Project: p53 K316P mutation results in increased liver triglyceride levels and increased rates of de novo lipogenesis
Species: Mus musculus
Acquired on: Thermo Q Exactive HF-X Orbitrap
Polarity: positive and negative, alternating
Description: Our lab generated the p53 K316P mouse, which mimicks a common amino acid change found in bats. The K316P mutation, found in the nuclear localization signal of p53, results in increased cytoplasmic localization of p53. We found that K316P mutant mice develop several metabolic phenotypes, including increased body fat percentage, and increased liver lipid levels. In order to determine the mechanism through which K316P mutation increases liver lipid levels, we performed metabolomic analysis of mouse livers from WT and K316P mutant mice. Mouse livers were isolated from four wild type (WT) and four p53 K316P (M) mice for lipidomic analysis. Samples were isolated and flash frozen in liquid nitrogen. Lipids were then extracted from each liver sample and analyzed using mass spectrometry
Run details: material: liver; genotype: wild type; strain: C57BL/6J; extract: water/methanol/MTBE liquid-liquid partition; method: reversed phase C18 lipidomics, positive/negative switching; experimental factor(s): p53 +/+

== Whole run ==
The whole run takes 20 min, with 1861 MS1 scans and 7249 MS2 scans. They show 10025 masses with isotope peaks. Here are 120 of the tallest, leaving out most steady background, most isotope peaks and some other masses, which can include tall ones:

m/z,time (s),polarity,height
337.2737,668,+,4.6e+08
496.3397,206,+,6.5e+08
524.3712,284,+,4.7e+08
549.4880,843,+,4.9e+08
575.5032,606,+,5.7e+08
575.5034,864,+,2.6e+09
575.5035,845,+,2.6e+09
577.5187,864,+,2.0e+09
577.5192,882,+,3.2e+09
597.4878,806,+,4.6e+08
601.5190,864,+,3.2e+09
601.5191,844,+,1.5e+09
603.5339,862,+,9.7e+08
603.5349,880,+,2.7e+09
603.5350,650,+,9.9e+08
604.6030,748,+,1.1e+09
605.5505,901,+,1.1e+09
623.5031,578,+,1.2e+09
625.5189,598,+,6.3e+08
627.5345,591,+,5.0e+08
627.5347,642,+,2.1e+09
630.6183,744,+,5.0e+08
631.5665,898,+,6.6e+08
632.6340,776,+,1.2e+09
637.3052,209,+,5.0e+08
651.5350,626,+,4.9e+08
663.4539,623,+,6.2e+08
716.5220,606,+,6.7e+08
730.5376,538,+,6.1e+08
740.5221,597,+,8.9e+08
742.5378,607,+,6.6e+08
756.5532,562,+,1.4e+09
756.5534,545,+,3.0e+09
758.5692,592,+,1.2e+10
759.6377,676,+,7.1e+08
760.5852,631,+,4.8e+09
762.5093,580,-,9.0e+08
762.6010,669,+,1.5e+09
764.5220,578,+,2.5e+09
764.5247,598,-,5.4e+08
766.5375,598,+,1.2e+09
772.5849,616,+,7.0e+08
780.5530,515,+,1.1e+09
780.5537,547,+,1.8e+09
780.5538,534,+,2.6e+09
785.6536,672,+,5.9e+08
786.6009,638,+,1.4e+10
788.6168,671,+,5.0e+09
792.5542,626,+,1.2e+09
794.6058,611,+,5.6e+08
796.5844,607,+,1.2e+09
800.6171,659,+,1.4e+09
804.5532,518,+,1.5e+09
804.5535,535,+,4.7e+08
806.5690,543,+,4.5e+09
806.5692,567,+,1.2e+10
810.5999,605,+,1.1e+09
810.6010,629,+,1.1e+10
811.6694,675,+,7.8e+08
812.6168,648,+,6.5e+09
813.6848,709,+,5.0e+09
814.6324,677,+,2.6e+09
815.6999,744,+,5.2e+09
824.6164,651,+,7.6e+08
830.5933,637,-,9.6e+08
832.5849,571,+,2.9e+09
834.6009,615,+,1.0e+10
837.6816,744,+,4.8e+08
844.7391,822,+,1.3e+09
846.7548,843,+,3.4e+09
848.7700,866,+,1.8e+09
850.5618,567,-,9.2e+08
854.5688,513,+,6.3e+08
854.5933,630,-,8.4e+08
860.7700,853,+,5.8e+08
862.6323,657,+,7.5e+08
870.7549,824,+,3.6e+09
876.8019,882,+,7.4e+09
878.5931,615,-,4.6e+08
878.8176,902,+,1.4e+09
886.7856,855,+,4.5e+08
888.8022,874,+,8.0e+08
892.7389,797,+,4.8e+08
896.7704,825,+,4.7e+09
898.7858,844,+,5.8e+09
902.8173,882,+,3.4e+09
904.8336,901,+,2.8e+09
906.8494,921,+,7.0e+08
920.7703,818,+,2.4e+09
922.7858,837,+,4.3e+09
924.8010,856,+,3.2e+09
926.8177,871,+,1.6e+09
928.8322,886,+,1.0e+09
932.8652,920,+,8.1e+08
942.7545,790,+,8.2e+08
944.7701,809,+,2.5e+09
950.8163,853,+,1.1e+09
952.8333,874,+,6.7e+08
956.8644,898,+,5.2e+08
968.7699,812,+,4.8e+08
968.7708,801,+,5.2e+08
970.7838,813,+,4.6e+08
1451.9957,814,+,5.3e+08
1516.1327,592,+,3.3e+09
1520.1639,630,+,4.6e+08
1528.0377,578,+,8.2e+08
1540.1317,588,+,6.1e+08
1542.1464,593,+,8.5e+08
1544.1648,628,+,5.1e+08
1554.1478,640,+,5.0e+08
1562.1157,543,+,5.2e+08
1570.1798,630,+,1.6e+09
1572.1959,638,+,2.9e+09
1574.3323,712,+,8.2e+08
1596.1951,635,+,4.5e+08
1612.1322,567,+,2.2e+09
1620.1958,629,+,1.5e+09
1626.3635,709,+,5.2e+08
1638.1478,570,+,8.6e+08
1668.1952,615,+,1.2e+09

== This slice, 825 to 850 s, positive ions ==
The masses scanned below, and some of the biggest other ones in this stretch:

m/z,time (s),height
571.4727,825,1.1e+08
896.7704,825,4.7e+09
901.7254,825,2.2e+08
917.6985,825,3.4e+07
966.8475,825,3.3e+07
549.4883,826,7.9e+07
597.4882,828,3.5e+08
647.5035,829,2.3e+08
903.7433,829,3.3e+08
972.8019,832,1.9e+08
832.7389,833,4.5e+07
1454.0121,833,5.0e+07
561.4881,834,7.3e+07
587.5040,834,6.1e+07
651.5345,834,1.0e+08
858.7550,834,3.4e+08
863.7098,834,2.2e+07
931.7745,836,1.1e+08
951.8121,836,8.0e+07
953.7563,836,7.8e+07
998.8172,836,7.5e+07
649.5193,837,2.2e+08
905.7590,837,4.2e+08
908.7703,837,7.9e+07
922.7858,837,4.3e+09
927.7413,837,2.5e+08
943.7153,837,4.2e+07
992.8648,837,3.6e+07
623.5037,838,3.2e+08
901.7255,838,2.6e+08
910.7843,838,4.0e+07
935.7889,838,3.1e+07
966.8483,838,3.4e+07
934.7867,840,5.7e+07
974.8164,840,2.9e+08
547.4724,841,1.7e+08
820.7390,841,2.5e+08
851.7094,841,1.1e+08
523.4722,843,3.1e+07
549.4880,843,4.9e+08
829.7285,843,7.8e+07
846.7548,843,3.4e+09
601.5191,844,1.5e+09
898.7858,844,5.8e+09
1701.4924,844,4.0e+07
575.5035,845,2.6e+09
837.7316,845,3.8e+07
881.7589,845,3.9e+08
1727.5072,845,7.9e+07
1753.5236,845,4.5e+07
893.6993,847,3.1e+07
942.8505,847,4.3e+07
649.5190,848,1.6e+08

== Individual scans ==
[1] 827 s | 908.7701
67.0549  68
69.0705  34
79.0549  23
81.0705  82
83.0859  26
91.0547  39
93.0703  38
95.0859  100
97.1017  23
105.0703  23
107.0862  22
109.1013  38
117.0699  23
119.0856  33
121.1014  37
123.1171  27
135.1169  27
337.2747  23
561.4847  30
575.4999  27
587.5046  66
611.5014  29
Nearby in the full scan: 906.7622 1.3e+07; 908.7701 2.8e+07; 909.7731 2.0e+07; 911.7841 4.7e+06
Tentative composition C58H102NO6+.
Peak formulas, by exact mass: 67.0549 C5H7+; 69.0705 C5H9+; 79.0549 C6H7+; 81.0705 C6H9+; 83.0859 C6H11+; 91.0547 C7H7+; 93.0703 C7H9+; 95.0859 C7H11+; 97.1017 C7H13+; 105.0703 C8H9+; 107.0862 C8H11+; 109.1013 C8H13+; 117.0699 C9H9+; 119.0856 C9H11+; 121.1014 C9H13+; 123.1171 C9H15+; 135.1169 C10H15+; 337.2747 C21H37O3+; 587.5046 C38H67O4+

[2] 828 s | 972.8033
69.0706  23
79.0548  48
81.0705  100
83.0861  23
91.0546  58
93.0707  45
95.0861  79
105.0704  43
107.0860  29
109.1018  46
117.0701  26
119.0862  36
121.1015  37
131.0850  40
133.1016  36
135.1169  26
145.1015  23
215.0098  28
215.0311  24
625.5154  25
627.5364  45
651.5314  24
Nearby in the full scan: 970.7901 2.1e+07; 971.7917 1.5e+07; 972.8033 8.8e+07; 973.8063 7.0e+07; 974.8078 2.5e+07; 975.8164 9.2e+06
Tentative composition C63H106NO6+.
Peak formulas, by exact mass: 69.0706 C5H9+; 79.0548 C6H7+; 81.0705 C6H9+; 83.0861 C6H11+; 91.0546 C7H7+; 93.0707 C7H9+; 95.0861 C7H11+; 105.0704 C8H9+; 107.0860 C8H11+; 109.1018 C8H13+; 117.0701 C9H9+; 119.0862 C9H11+; 121.1015 C9H13+; 131.0850 C10H11+; 133.1016 C10H13+; 135.1169 C10H15+; 145.1015 C11H13+; 627.5364 C41H71O4+

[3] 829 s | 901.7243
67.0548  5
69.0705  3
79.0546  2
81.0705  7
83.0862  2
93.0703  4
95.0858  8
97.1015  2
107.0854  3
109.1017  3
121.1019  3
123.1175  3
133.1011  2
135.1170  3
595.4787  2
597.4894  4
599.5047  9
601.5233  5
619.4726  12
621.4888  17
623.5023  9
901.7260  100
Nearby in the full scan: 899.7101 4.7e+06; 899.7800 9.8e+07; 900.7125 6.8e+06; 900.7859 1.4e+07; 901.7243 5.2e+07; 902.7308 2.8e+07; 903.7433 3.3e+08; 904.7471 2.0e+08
C57H98NaO6+; most likely C57H98O6 as [M+Na]+. No structure assigned. Class: Glycerolipids.
Peak formulas, by exact mass: 67.0548 C5H7+; 69.0705 C5H9+; 79.0546 C6H7+; 81.0705 C6H9+; 83.0862 C6H11+; 93.0703 C7H9+; 95.0858 C7H11+; 97.1015 C7H13+; 107.0854 C8H11+; 109.1017 C8H13+; 121.1019 C9H13+; 123.1175 C9H15+; 133.1011 C10H13+; 135.1170 C10H15+; 601.5233 C39H69O4+; 623.5023 C39H68NaO4+; 901.7260 C57H98NaO6+ precursor

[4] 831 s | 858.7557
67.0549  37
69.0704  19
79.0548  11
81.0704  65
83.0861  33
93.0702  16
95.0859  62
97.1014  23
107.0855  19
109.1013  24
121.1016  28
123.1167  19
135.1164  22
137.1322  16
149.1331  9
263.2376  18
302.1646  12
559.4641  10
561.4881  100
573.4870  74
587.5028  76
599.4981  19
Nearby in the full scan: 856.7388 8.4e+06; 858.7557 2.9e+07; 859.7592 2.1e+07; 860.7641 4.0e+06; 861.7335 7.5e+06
triacylglycerol; TG 51:4; C54H96O6; [M+NH4]+.
Peak formulas, by exact mass: 67.0549 C5H7+; 69.0704 C5H9+; 79.0548 C6H7+; 81.0704 C6H9+; 83.0861 C6H11+; 93.0702 C7H9+; 95.0859 C7H11+; 97.1014 C7H13+; 107.0855 C8H11+; 109.1013 C8H13+; 121.1016 C9H13+; 123.1167 C9H15+; 135.1164 C10H15+; 137.1322 C10H17+; 149.1331 C11H17+; 263.2376 C18H31O+; 561.4881 C36H65O4+; 587.5028 C38H67O4+

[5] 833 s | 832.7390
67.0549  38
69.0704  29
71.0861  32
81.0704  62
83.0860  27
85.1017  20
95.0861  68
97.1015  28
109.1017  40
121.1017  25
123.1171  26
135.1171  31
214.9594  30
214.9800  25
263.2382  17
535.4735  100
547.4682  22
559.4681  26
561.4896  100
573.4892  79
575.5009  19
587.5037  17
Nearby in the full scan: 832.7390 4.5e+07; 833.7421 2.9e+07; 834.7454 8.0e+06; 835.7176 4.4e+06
triacylglycerol; TG 49:3; C52H94O6; [M+NH4]+.
Peak formulas, by exact mass: 67.0549 C5H7+; 69.0704 C5H9+; 71.0861 C5H11+; 81.0704 C6H9+; 83.0860 C6H11+; 85.1017 C6H13+; 95.0861 C7H11+; 97.1015 C7H13+; 109.1017 C8H13+; 121.1017 C9H13+; 123.1171 C9H15+; 135.1171 C10H15+; 263.2382 C18H31O+; 535.4735 C34H63O4+; 561.4896 C36H65O4+; 573.4892 C37H65O4+; 587.5037 C38H67O4+

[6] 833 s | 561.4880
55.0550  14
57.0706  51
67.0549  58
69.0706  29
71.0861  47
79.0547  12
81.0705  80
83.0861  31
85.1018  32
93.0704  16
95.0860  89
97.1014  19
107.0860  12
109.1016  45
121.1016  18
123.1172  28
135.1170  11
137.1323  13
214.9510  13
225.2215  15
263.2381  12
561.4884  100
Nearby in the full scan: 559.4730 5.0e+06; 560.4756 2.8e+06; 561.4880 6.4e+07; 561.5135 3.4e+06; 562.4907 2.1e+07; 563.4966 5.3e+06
Elutes with scan 4, whose fragments include this mass, so it may be a piece formed before the scan. Without that clue: Composition C36H65O4+; not identified further.
Peak formulas, by exact mass: 55.0550 C4H7+; 57.0706 C4H9+; 67.0549 C5H7+; 69.0706 C5H9+; 71.0861 C5H11+; 79.0547 C6H7+; 81.0705 C6H9+; 83.0861 C6H11+; 85.1018 C6H13+; 93.0704 C7H9+; 95.0860 C7H11+; 97.1014 C7H13+; 107.0860 C8H11+; 109.1016 C8H13+; 121.1016 C9H13+; 123.1172 C9H15+; 135.1170 C10H15+; 137.1323 C10H17+; 225.2215 C15H29O+; 263.2381 C18H31O+; 561.4884 C36H65O4+ precursor

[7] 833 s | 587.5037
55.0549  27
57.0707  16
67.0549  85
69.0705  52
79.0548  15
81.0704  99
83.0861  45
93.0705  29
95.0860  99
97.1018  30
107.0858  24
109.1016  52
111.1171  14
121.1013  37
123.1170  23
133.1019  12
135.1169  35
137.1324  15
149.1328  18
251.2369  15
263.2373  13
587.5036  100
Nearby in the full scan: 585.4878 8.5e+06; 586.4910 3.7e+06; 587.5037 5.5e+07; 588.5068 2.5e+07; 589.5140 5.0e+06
Comes out with scan 4, whose fragments include this mass, so it may be a piece formed before the scan. Without that clue: Composition C38H67O4+; not identified further. Class: Glycerolipids.
Peak formulas, by exact mass: 55.0549 C4H7+; 57.0707 C4H9+; 67.0549 C5H7+; 69.0705 C5H9+; 79.0548 C6H7+; 81.0704 C6H9+; 83.0861 C6H11+; 93.0705 C7H9+; 95.0860 C7H11+; 97.1018 C7H13+; 107.0858 C8H11+; 109.1016 C8H13+; 111.1171 C8H15+; 121.1013 C9H13+; 123.1170 C9H15+; 133.1019 C10H13+; 135.1169 C10H15+; 137.1324 C10H17+; 149.1328 C11H17+; 251.2369 C17H31O+; 263.2373 C18H31O+; 587.5036 C38H67O4+ precursor

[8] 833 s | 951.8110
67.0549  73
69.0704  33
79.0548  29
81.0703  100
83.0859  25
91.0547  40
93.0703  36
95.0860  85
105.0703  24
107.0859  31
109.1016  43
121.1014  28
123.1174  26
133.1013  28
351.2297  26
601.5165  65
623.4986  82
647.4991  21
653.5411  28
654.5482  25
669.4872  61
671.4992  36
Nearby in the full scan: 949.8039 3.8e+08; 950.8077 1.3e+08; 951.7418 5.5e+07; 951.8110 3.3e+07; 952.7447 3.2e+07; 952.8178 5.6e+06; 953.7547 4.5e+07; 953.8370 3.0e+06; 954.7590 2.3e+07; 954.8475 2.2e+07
Composition C60H107N2O6+; not identified further. This ion alone may not settle the call.
Peak formulas, by exact mass: 67.0549 C5H7+; 69.0704 C5H9+; 79.0548 C6H7+; 81.0703 C6H9+; 83.0859 C6H11+; 91.0547 C7H7+; 93.0703 C7H9+; 95.0860 C7H11+; 105.0703 C8H9+; 107.0859 C8H11+; 109.1016 C8H13+; 121.1014 C9H13+; 123.1174 C9H15+; 133.1013 C10H13+; 351.2297 C19H31N2O4+; 601.5165 C34H69N2O6+; 647.4991 C38H67N2O6+; 653.5411 C42H71NO4+•; 654.5482 C42H72NO4+; 669.4872 C40H65N2O6+; 671.4992 C40H67N2O6+

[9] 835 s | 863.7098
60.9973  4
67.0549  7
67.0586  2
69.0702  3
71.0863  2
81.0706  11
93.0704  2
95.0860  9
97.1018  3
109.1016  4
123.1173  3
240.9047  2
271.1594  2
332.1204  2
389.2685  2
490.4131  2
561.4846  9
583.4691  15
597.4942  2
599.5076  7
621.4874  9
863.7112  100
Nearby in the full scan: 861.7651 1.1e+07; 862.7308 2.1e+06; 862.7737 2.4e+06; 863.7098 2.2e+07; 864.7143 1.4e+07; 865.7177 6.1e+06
Comes out with scan 4, and the two masses fit one molecule, C54H96O6, as [M+NH4]+ there and [M+Na]+ here. So this ion is probably C54H96NaO6+.
Peak formulas, by exact mass: 67.0549 C5H7+; 69.0702 C5H9+; 71.0863 C5H11+; 81.0706 C6H9+; 93.0704 C7H9+; 95.0860 C7H11+; 97.1018 C7H13+; 109.1016 C8H13+; 123.1173 C9H15+; 583.4691 C36H64NaO4+; 599.5076 C39H67O4+; 621.4874 C39H66NaO4+; 863.7112 C54H96NaO6+ precursor

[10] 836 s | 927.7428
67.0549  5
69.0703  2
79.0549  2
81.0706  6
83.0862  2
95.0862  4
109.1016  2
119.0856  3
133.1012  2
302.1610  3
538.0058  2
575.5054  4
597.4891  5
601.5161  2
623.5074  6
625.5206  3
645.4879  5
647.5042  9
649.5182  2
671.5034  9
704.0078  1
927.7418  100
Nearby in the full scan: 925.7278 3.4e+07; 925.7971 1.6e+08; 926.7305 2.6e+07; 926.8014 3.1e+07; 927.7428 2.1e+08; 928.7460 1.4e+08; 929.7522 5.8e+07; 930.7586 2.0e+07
C59H100NaO6+; most likely C59H100O6 as [M+Na]+. No structure assigned. Class: Glycerolipids.
Peak formulas, by exact mass: 67.0549 C5H7+; 69.0703 C5H9+; 79.0549 C6H7+; 81.0706 C6H9+; 83.0862 C6H11+; 95.0862 C7H11+; 109.1016 C8H13+; 119.0856 C9H11+; 133.1012 C10H13+; 601.5161 C37H70NaO4+; 623.5074 C41H67O4+; 649.5182 C41H70NaO4+; 671.5034 C43H68NaO4+; 927.7418 C59H100NaO6+ precursor

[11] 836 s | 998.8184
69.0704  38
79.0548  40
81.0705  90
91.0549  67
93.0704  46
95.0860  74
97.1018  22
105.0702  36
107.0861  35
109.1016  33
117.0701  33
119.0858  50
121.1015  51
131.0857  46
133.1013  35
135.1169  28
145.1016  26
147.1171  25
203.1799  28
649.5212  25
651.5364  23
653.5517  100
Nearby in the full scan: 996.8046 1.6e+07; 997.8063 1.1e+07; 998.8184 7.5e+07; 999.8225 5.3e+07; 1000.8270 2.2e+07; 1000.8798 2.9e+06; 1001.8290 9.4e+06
Tentative composition C65H108NO6+.
Peak formulas, by exact mass: 69.0704 C5H9+; 79.0548 C6H7+; 81.0705 C6H9+; 91.0549 C7H7+; 93.0704 C7H9+; 95.0860 C7H11+; 97.1018 C7H13+; 105.0702 C8H9+; 107.0861 C8H11+; 109.1016 C8H13+; 117.0701 C9H9+; 119.0858 C9H11+; 121.1015 C9H13+; 131.0857 C10H11+; 133.1013 C10H13+; 135.1169 C10H15+; 145.1016 C11H13+; 147.1171 C11H15+; 203.1799 C15H23+; 649.5212 C43H69O4+; 651.5364 C43H71O4+; 653.5517 C43H73O4+

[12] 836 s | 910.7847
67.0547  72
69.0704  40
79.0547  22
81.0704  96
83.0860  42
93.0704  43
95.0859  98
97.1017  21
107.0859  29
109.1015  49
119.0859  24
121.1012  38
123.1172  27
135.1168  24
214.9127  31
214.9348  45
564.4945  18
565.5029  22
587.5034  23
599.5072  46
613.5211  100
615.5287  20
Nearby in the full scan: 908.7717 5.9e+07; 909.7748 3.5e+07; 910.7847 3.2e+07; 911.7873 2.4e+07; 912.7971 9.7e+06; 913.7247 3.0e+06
[M+NH4]+ of TG 55:6, C58H100O6 (rule-based lipid annotation).
Peak formulas, by exact mass: 67.0547 C5H7+; 69.0704 C5H9+; 79.0547 C6H7+; 81.0704 C6H9+; 83.0860 C6H11+; 93.0704 C7H9+; 95.0859 C7H11+; 97.1017 C7H13+; 107.0859 C8H11+; 109.1015 C8H13+; 119.0859 C9H11+; 121.1012 C9H13+; 123.1172 C9H15+; 135.1168 C10H15+; 564.4945 C39H64O2+•; 587.5034 C38H67O4+; 599.5072 C39H67O4+; 613.5211 C40H69O4+

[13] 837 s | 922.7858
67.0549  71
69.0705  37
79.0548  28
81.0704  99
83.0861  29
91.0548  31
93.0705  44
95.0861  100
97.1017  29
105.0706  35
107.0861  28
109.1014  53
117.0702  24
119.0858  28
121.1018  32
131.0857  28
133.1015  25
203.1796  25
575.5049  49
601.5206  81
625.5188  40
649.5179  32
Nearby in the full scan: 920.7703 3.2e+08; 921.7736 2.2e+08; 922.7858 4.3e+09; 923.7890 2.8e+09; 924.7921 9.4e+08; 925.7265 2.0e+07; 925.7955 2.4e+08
Elutes with scan 10, and together they fit one molecule, C59H100O6, as [M+Na]+ there and [M+NH4]+ here. [M+NH4]+ of TG 56:7, C59H100O6 (rule-based lipid annotation). Sum composition; the individual chains are not resolved.
Peak formulas, by exact mass: 67.0549 C5H7+; 69.0705 C5H9+; 79.0548 C6H7+; 81.0704 C6H9+; 83.0861 C6H11+; 91.0548 C7H7+; 93.0705 C7H9+; 95.0861 C7H11+; 97.1017 C7H13+; 105.0706 C8H9+; 107.0861 C8H11+; 109.1014 C8H13+; 117.0702 C9H9+; 119.0858 C9H11+; 121.1018 C9H13+; 131.0857 C10H11+; 133.1015 C10H13+; 203.1796 C15H23+; 575.5049 C37H67O4+; 601.5206 C39H69O4+; 625.5188 C41H69O4+

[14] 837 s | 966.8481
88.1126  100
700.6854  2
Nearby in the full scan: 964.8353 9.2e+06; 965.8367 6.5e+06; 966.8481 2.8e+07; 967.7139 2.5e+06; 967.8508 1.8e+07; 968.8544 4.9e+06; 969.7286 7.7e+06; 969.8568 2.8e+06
Tentative composition C62H112NO6+.

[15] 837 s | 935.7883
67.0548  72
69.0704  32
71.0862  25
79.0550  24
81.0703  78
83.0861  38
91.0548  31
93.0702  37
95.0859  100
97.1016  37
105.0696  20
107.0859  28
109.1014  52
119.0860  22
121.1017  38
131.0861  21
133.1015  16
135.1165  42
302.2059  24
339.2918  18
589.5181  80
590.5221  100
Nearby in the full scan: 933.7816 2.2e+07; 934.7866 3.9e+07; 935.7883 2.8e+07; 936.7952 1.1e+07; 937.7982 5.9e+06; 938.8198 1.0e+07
Tentative composition C60H104NO6+.

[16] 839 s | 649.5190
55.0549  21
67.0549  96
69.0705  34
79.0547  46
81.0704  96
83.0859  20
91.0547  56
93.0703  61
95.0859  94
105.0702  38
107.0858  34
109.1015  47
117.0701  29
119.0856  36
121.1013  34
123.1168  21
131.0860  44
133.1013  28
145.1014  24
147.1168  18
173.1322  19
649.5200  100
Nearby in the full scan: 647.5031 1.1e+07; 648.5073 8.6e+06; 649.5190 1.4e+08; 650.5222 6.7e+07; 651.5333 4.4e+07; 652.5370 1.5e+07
Comes out with scan 10, whose fragments include this mass, so it may be a piece broken off in the ion source. From this scan alone: C43H69O4+; most likely C43H70O5 as [M+H-H2O]+. No structure assigned. Class: Glycerolipids.
Peak formulas, by exact mass: 55.0549 C4H7+; 67.0549 C5H7+; 69.0705 C5H9+; 79.0547 C6H7+; 81.0704 C6H9+; 83.0859 C6H11+; 91.0547 C7H7+; 93.0703 C7H9+; 95.0859 C7H11+; 105.0702 C8H9+; 107.0858 C8H11+; 109.1015 C8H13+; 117.0701 C9H9+; 119.0856 C9H11+; 121.1013 C9H13+; 123.1168 C9H15+; 131.0860 C10H11+; 133.1013 C10H13+; 145.1014 C11H13+; 147.1168 C11H15+; 173.1322 C13H17+; 649.5200 C43H69O4+ precursor

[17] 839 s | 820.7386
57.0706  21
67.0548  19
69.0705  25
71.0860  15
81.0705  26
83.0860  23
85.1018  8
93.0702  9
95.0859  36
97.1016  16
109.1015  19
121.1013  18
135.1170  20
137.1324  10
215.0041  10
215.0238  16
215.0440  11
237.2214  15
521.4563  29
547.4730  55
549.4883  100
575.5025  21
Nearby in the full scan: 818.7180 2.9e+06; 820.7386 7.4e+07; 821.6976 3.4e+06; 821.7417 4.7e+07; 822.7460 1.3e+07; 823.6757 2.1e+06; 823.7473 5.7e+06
Level 3: TG 48:2 | C51H94O6 | [M+NH4]+.
Peak formulas, by exact mass: 57.0706 C4H9+; 67.0548 C5H7+; 69.0705 C5H9+; 71.0860 C5H11+; 81.0705 C6H9+; 83.0860 C6H11+; 85.1018 C6H13+; 93.0702 C7H9+; 95.0859 C7H11+; 97.1016 C7H13+; 109.1015 C8H13+; 121.1013 C9H13+; 135.1170 C10H15+; 137.1324 C10H17+; 237.2214 C16H29O+; 521.4563 C33H61O4+; 547.4730 C35H63O4+; 549.4883 C35H65O4+

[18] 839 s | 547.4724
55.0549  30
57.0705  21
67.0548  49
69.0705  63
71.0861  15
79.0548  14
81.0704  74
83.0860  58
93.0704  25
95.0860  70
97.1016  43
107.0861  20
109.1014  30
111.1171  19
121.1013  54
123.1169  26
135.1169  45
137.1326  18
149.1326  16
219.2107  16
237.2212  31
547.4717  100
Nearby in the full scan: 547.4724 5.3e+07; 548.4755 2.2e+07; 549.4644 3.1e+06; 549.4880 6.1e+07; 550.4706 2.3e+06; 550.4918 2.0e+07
Comes out with scan 17, which has this ion among its fragments, so it may be a piece broken off in the ion source. Without that clue: Composition C35H63O4+; not identified further. Class: Glycerolipids.
Peak formulas, by exact mass: 55.0549 C4H7+; 57.0705 C4H9+; 67.0548 C5H7+; 69.0705 C5H9+; 71.0861 C5H11+; 79.0548 C6H7+; 81.0704 C6H9+; 83.0860 C6H11+; 93.0704 C7H9+; 95.0860 C7H11+; 97.1016 C7H13+; 107.0861 C8H11+; 109.1014 C8H13+; 111.1171 C8H15+; 121.1013 C9H13+; 123.1169 C9H15+; 135.1169 C10H15+; 137.1326 C10H17+; 149.1326 C11H17+; 219.2107 C16H27+; 237.2212 C16H29O+; 547.4717 C35H63O4+ precursor

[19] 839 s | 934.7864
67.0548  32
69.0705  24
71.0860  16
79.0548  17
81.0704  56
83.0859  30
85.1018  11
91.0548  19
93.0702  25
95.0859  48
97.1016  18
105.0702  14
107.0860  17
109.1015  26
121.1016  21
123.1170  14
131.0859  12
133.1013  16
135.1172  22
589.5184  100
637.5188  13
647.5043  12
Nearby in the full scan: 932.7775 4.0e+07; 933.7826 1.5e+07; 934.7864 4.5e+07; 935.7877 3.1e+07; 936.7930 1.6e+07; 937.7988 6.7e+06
triacylglycerol; TG 57:8; C60H100O6; [M+NH4]+. Only the total of carbons and double bonds is known.
Peak formulas, by exact mass: 67.0548 C5H7+; 69.0705 C5H9+; 71.0860 C5H11+; 79.0548 C6H7+; 81.0704 C6H9+; 83.0859 C6H11+; 85.1018 C6H13+; 91.0548 C7H7+; 93.0702 C7H9+; 95.0859 C7H11+; 97.1016 C7H13+; 105.0702 C8H9+; 107.0860 C8H11+; 109.1015 C8H13+; 121.1016 C9H13+; 123.1170 C9H15+; 131.0859 C10H11+; 133.1013 C10H13+; 135.1172 C10H15+; 637.5188 C42H69O4+; 647.5043 C43H67O4+

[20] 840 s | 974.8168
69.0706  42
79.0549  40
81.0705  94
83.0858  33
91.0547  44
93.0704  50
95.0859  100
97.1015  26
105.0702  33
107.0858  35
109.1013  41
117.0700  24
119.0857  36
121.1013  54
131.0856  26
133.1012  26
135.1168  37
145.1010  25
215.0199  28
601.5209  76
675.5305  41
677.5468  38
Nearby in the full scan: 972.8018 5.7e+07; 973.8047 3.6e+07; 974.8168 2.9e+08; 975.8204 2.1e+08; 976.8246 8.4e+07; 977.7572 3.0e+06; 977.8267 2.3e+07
Tentative composition C63H108NO6+.
Peak formulas, by exact mass: 69.0706 C5H9+; 79.0549 C6H7+; 81.0705 C6H9+; 83.0858 C6H11+; 91.0547 C7H7+; 93.0704 C7H9+; 95.0859 C7H11+; 97.1015 C7H13+; 105.0702 C8H9+; 107.0858 C8H11+; 109.1013 C8H13+; 117.0700 C9H9+; 119.0857 C9H11+; 121.1013 C9H13+; 131.0856 C10H11+; 133.1012 C10H13+; 135.1168 C10H15+; 145.1010 C11H13+; 601.5209 C39H69O4+

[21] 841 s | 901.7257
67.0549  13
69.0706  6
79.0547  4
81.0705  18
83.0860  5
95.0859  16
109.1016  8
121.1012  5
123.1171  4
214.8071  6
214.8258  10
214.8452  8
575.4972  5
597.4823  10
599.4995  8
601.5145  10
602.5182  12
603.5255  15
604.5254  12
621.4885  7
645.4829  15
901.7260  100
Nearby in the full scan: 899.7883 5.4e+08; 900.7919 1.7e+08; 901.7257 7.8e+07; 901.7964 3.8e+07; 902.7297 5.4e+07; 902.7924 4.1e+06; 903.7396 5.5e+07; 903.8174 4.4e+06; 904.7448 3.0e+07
C57H98NaO6+; most likely C57H98O6 as [M+Na]+. No structure assigned. Class: Glycerolipids. This scan alone may not settle the call.
Peak formulas, by exact mass: 67.0549 C5H7+; 69.0706 C5H9+; 79.0547 C6H7+; 81.0705 C6H9+; 83.0860 C6H11+; 95.0859 C7H11+; 109.1016 C8H13+; 121.1012 C9H13+; 123.1171 C9H15+; 604.5254 C42H68O2+•; 901.7260 C57H98NaO6+ precursor

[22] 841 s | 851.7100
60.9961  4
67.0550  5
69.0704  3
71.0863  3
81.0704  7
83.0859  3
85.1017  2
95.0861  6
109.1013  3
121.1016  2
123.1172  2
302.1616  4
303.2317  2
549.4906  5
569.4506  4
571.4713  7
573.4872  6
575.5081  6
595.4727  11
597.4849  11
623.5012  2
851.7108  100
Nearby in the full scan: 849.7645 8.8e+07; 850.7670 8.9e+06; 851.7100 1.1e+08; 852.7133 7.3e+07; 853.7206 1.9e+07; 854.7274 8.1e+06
C53H96NaO6+; most likely C53H96O6 as [M+Na]+. No structure assigned. Class: Glycerolipids.
Peak formulas, by exact mass: 67.0550 C5H7+; 69.0704 C5H9+; 71.0863 C5H11+; 81.0704 C6H9+; 83.0859 C6H11+; 85.1017 C6H13+; 95.0861 C7H11+; 109.1013 C8H13+; 121.1016 C9H13+; 123.1172 C9H15+; 549.4906 C35H65O4+; 571.4713 C35H64NaO4+; 595.4727 C37H64NaO4+; 597.4849 C37H66NaO4+; 623.5012 C39H68NaO4+; 851.7108 C53H96NaO6+ precursor

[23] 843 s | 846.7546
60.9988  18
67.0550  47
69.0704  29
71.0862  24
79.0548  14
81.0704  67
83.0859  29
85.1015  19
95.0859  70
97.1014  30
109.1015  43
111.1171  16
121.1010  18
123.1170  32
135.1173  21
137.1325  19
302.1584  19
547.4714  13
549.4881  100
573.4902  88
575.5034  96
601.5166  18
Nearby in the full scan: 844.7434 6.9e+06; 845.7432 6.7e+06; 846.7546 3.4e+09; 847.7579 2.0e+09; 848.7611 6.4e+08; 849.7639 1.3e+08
Elutes with scan 22, and together they fit one molecule, C53H96O6, as [M+Na]+ there and [M+NH4]+ here. [M+NH4]+ of TG 50:3, C53H96O6 (rule-based lipid annotation). Only the total of carbons and double bonds is known.
Peak formulas, by exact mass: 67.0550 C5H7+; 69.0704 C5H9+; 71.0862 C5H11+; 79.0548 C6H7+; 81.0704 C6H9+; 83.0859 C6H11+; 85.1015 C6H13+; 95.0859 C7H11+; 97.1014 C7H13+; 109.1015 C8H13+; 111.1171 C8H15+; 121.1010 C9H13+; 123.1170 C9H15+; 135.1173 C10H15+; 137.1325 C10H17+; 549.4881 C35H65O4+; 573.4902 C37H65O4+; 575.5034 C37H67O4+

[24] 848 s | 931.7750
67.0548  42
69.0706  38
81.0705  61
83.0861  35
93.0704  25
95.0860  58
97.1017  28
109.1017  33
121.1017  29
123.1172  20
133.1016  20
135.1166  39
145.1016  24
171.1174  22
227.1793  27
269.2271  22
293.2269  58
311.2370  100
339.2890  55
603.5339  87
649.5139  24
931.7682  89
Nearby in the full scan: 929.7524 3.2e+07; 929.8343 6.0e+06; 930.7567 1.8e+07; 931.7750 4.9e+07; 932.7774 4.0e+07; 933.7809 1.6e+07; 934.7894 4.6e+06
Fragments with one fitting formula: 171.1174 C13H15+, 145.1016 C11H13+, 133.1016 C10H13+, 123.1172 C9H15+, 121.1017 C9H13+, 109.1017 C8H13+, 97.1017 C7H13+, 95.0860 C7H11+, 93.0704 C7H9+, 83.0861 C6H11+, 81.0705 C6H9+, 69.0706 C5H9+, 67.0548 C5H7+. No confident formula. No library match.

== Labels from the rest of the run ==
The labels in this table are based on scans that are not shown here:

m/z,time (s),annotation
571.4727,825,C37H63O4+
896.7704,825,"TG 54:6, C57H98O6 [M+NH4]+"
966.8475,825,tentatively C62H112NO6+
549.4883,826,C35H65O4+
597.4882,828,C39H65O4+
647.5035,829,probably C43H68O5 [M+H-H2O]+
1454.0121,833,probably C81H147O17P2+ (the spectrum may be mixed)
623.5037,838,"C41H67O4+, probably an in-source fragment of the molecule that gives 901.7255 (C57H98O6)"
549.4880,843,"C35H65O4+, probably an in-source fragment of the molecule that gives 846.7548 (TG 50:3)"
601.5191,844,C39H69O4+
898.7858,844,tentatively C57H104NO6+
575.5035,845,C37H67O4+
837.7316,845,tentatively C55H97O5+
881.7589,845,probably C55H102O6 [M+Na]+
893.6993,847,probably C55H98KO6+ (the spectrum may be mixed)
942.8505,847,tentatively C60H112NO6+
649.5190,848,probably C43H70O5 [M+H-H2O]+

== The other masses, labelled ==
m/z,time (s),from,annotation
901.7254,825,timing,probably [M+Na]+ of the molecule that gives 896.7704 (TG 54:6)
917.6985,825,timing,probably [M+K]+ of the molecule that gives 896.7704 (TG 54:6)
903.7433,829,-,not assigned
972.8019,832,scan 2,tentatively C63H106NO6+
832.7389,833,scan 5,"TG 49:3, C52H94O6 [M+NH4]+"
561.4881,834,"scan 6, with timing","C36H65O4+, probably an in-source fragment of the molecule that gives 858.7550 (TG 51:4)"
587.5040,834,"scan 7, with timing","C38H67O4+, probably an in-source fragment of the molecule that gives 858.7550 (TG 51:4)"
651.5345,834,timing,probably an in-source fragment of the molecule that gives 998.8172 (tentatively C65H108NO6+)
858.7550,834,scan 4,"TG 51:4, C54H96O6 [M+NH4]+"
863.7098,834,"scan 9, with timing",probably [M+Na]+ of the molecule that gives 858.7550 (TG 51:4)
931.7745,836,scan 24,not assigned
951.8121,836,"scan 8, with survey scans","probably an isotope peak of 948.8009, and not the ion that its scan alone suggests"
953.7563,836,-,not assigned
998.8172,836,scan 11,tentatively C65H108NO6+
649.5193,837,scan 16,probably C43H70O5 [M+H-H2O]+
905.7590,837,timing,probably [M+H]+ of the molecule that gives 922.7858 (TG 56:7)
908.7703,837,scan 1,tentatively C58H102NO6+
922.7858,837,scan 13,"TG 56:7, C59H100O6 [M+NH4]+"
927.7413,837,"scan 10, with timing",probably [M+Na]+ of the molecule that gives 922.7858 (TG 56:7)
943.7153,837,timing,probably [M+K]+ of the molecule that gives 922.7858 (TG 56:7)
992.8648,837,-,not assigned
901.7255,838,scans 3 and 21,probably C57H98O6 [M+Na]+
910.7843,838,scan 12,"TG 55:6, C58H100O6 [M+NH4]+"
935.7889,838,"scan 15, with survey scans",probably an isotope peak of 934.7867
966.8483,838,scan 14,tentatively C62H112NO6+
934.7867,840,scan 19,"TG 57:8, C60H100O6 [M+NH4]+"
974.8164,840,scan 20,tentatively C63H108NO6+
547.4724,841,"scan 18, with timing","C35H63O4+, probably an in-source fragment of the molecule that gives 820.7390 (TG 48:2)"
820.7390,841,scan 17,"TG 48:2, C51H94O6 [M+NH4]+"
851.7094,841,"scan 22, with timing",probably [M+Na]+ of the molecule that gives 846.7548 (TG 50:3)
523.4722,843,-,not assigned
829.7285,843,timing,probably [M+H]+ of the molecule that gives 846.7548 (TG 50:3)
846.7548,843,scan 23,"TG 50:3, C53H96O6 [M+NH4]+"
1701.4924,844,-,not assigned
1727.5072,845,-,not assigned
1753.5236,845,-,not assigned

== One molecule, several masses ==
- At 825 s, 3 masses probably come from one molecule, TG 54:6 (C57H98O6): 896.7704 [M+NH4]+, 901.7254 [M+Na]+ and 917.6985 [M+K]+.
- At 834 s, 4 masses probably come from one molecule, TG 51:4 (C54H96O6): 858.7550 [M+NH4]+, 863.7098 [M+Na]+, 561.4881 fragment and 587.5040 fragment.
- At 837 s, 4 masses probably come from one molecule, TG 56:7 (C59H100O6): 922.7858 [M+NH4]+, 905.7590 [M+H]+, 927.7413 [M+Na]+ and 943.7153 [M+K]+.
- At 838 s, 2 masses probably come from one molecule, C57H98O6: 901.7255 [M+Na]+ and 623.5037 fragment.
- At 841 s, 2 masses probably come from one molecule, TG 48:2 (C51H94O6): 820.7390 [M+NH4]+ and 547.4724 fragment.
- At 843 s, 4 masses probably come from one molecule, TG 50:3 (C53H96O6): 846.7548 [M+NH4]+, 829.7285 [M+H]+, 851.7094 [M+Na]+ and 549.4880 fragment.